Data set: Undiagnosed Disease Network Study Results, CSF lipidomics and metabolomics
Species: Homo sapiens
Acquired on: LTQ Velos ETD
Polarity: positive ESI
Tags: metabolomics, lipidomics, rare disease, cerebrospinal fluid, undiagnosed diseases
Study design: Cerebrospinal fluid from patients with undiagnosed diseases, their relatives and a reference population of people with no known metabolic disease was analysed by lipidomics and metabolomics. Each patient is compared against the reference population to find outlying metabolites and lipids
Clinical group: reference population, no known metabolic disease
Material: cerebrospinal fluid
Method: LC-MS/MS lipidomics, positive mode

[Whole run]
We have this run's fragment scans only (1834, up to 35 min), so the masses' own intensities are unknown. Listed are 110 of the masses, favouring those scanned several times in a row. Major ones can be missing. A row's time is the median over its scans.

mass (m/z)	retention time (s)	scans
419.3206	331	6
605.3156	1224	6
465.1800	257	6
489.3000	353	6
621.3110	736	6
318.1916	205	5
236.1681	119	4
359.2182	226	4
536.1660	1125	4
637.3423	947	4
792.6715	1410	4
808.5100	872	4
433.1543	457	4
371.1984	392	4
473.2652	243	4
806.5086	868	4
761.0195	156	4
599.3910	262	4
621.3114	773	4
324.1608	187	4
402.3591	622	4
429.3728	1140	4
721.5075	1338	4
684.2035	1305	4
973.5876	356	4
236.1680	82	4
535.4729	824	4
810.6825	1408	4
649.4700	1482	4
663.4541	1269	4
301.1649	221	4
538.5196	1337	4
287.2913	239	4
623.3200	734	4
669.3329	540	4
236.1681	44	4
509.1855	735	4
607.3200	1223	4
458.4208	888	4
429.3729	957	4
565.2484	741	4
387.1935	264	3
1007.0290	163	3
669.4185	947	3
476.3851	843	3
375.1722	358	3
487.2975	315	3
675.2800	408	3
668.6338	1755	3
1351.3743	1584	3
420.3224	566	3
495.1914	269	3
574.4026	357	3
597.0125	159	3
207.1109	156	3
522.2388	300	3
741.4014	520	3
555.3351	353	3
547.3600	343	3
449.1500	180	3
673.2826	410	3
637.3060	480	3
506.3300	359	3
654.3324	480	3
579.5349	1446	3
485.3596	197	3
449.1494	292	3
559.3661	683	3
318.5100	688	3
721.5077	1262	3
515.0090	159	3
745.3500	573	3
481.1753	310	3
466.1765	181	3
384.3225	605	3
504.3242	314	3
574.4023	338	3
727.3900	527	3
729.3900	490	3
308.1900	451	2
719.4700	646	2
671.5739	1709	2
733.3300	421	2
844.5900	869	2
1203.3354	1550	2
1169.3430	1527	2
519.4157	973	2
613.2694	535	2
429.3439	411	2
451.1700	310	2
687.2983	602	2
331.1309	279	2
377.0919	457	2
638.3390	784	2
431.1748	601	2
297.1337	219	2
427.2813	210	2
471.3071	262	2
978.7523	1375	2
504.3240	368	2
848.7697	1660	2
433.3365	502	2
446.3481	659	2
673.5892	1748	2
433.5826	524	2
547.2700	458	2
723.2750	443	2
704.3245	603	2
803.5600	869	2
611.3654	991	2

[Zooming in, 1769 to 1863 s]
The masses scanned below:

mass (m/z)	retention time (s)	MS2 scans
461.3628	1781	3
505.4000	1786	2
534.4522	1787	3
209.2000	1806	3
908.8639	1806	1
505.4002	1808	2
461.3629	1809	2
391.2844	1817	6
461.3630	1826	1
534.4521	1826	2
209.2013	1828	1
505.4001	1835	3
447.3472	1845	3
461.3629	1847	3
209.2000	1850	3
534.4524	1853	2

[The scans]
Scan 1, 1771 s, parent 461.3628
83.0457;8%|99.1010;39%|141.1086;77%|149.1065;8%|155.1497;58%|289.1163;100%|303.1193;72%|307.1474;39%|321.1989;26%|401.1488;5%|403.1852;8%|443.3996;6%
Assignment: Tentative composition C29H49O4+. This ion alone may not settle the call. Some main peaks are unassigned, so the spectrum may be mixed.

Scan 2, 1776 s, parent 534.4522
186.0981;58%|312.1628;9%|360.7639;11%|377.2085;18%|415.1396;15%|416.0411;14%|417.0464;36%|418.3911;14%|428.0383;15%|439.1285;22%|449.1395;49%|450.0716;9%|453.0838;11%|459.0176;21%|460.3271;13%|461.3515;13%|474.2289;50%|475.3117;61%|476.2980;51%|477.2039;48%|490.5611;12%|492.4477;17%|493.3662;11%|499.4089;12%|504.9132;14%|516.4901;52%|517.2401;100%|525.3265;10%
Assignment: Tentative composition C33H60NO4+. This scan alone may not settle the call. Some main peaks are unassigned, so the spectrum may be mixed.

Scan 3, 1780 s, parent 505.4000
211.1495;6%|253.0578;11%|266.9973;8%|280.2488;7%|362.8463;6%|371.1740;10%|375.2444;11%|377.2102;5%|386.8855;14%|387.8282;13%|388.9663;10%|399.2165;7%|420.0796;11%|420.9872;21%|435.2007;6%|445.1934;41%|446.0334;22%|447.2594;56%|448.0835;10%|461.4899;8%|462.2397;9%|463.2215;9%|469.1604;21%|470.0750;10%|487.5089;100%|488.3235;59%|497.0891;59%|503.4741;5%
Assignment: Tentative composition C30H53N2O4+. This scan alone may not settle the call. Some main peaks are unassigned, so the spectrum may be mixed.

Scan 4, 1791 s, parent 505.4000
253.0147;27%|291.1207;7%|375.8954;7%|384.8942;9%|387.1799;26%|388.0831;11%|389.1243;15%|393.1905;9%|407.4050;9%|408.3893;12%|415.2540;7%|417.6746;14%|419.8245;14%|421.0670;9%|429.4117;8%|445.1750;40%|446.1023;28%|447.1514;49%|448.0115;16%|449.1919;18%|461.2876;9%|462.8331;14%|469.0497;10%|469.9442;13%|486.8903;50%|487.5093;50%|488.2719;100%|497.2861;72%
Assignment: Tentative composition C30H53N2O4+. This scan alone may not settle the call. Some main peaks are unassigned, so the spectrum may be mixed.

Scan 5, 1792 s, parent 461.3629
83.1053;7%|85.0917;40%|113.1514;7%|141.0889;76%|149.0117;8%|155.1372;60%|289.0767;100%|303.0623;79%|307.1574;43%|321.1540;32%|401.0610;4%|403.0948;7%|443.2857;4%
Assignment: Tentative composition C29H49O4+. This ion alone may not settle the call. Some main peaks are unassigned, so the spectrum may be mixed.

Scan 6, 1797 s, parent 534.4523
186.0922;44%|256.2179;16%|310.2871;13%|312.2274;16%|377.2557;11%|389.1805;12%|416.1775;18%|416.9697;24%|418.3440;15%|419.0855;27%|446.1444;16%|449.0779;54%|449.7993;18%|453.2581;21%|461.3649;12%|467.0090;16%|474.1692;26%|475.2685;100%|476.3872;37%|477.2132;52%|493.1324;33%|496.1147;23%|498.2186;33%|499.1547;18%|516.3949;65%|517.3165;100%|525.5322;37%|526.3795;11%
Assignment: Tentative composition C33H60NO4+. This scan alone may not settle the call.

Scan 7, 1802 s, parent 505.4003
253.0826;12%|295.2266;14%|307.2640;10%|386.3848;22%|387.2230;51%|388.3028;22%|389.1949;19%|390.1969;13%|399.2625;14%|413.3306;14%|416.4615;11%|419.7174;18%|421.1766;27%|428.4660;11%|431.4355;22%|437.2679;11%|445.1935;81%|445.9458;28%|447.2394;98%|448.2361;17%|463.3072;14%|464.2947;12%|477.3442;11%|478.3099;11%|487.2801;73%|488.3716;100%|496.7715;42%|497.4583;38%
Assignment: Tentative composition C30H53N2O4+. This scan alone may not settle the call. Some main peaks are unassigned, so the spectrum may be mixed.

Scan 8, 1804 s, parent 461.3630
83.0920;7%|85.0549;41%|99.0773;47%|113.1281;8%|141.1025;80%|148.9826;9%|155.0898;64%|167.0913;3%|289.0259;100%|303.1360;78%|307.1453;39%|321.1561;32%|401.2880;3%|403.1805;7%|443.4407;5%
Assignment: Tentative composition C29H49O4+. This ion alone may not settle the call. Some main peaks are unassigned, so the spectrum may be mixed.

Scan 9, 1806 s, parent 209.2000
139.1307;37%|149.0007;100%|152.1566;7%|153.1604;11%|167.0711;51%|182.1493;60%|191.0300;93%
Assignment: Likely siloxane background ion. This scan alone may not settle the call. (p = 0.93)

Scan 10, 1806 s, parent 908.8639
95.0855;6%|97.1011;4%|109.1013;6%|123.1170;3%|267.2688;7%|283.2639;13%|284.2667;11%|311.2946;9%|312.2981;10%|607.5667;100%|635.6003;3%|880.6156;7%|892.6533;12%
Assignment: Level 3: TG 54:0 | C57H110O6 | [M+NH4]+.
Assigned peaks: 607.5667 = C39H75O4+; 311.2946 = C20H39O2+; 283.2639 = C18H35O2+; 267.2688 = C18H35O+; 109.1013 = C8H13+; 95.0855 = C7H11+

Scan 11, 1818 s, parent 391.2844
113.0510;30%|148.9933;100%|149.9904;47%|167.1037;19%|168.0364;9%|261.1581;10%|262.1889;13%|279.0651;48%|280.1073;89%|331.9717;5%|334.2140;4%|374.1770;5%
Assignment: Tentative composition C24H39O4+. This scan alone may not settle the call. Some main peaks are unassigned, so the spectrum may be mixed.

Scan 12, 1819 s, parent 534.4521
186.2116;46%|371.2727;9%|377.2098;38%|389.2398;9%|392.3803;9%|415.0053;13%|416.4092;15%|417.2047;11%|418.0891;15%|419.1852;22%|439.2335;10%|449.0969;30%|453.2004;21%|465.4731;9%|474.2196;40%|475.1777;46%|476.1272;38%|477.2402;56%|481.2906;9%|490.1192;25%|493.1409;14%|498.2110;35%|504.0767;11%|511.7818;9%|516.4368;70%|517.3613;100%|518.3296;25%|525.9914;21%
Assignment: Tentative composition C33H60NO4+.

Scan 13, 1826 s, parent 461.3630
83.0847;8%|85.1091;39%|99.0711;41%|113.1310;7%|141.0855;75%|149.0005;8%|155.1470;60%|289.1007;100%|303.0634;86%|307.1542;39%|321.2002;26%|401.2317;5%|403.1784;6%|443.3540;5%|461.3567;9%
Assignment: Tentative composition C29H49O4+. This ion alone may not settle the call. Some main peaks are unassigned, so the spectrum may be mixed.

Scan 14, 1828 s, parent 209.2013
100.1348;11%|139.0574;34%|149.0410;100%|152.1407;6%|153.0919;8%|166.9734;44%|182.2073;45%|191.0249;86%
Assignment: Likely siloxane background ion. This scan alone may not settle the call. (p = 0.93)

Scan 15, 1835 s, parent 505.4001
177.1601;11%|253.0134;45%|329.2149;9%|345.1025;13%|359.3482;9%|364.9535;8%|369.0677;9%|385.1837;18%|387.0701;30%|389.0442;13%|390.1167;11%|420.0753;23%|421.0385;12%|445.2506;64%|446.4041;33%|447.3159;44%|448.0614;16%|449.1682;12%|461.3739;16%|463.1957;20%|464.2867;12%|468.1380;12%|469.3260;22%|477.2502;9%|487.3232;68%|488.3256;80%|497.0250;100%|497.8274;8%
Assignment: Tentative composition C30H53N2O4+. This scan alone may not settle the call. Some main peaks are unassigned, so the spectrum may be mixed.

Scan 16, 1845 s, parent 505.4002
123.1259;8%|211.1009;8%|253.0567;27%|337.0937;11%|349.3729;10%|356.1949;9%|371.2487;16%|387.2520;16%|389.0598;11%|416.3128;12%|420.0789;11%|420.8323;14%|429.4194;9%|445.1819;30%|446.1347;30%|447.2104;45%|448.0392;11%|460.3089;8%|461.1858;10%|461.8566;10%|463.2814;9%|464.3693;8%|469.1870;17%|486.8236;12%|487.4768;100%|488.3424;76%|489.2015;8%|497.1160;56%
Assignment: Tentative composition C30H53N2O4+. This scan alone may not settle the call.

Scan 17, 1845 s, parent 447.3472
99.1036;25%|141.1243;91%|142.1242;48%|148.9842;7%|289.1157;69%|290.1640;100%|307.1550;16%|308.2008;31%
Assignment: Tentative composition C28H47O4+. This scan alone may not settle the call. Some main peaks are unassigned, so the spectrum may be mixed.

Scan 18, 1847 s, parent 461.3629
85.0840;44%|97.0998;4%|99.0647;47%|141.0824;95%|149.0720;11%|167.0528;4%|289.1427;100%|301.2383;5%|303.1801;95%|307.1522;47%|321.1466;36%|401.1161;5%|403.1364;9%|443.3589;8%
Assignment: Tentative composition C29H49O4+. This ion alone may not settle the call. Some main peaks are unassigned, so the spectrum may be mixed.

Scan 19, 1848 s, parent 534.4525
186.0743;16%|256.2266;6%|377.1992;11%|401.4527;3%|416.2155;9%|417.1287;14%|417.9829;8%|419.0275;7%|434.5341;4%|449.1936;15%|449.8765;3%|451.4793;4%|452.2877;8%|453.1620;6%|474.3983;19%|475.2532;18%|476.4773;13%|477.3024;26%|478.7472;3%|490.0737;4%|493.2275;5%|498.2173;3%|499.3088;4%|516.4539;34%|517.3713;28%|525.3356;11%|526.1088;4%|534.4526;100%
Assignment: Tentative composition C33H60NO4+. This scan alone may not settle the call.

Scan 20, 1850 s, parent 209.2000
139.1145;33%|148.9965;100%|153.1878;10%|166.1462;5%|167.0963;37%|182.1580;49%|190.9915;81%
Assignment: Likely siloxane background ion. This scan alone may not settle the call. (p = 0.87)

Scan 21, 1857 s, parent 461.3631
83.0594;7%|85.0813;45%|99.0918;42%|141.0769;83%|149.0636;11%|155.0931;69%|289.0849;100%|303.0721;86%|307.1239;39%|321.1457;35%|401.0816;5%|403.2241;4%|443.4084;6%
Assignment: Tentative composition C29H49O4+. This ion alone may not settle the call. Some main peaks are unassigned, so the spectrum may be mixed.

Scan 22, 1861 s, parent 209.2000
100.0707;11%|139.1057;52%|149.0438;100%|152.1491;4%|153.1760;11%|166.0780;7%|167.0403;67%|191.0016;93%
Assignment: Likely siloxane background ion. This scan alone may not settle the call. (p = 0.91)

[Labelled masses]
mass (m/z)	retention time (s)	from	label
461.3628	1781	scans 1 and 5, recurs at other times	tentatively C29H49O4+ (the spectrum may be mixed) (perhaps background, or a peak's tail)
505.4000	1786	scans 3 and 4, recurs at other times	tentatively C30H53N2O4+ (the spectrum may be mixed) (perhaps background, or a peak's tail)
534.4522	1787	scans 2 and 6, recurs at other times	tentatively C33H60NO4+ (the spectrum may be mixed) (perhaps background, or a peak's tail)
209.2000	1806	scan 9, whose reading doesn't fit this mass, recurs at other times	unknown (perhaps background, or a peak's tail)
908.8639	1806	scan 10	TG 54:0, C57H110O6 [M+NH4]+
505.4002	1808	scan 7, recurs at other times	tentatively C30H53N2O4+ (the spectrum may be mixed) (perhaps background, or a peak's tail)
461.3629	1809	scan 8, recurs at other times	tentatively C29H49O4+ (the spectrum may be mixed) (perhaps background, or a peak's tail)
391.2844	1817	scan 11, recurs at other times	tentatively C24H39O4+ (the spectrum may be mixed) (perhaps background, or a peak's tail)
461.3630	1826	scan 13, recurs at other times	tentatively C29H49O4+ (the spectrum may be mixed) (perhaps background, or a peak's tail)
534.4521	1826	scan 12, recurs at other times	tentatively C33H60NO4+ (perhaps background, or a peak's tail)
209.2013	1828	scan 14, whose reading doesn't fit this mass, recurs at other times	unknown (perhaps background, or a peak's tail)
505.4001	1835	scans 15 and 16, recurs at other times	tentatively C30H53N2O4+ (the spectrum may be mixed) (perhaps background, or a peak's tail)
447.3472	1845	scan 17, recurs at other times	tentatively C28H47O4+ (the spectrum may be mixed) (perhaps background, or a peak's tail)
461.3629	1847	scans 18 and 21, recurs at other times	tentatively C29H49O4+ (the spectrum may be mixed) (perhaps background, or a peak's tail)
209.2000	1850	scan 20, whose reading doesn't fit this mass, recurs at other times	unknown (perhaps background, or a peak's tail)
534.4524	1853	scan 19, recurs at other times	tentatively C33H60NO4+ (perhaps background, or a peak's tail)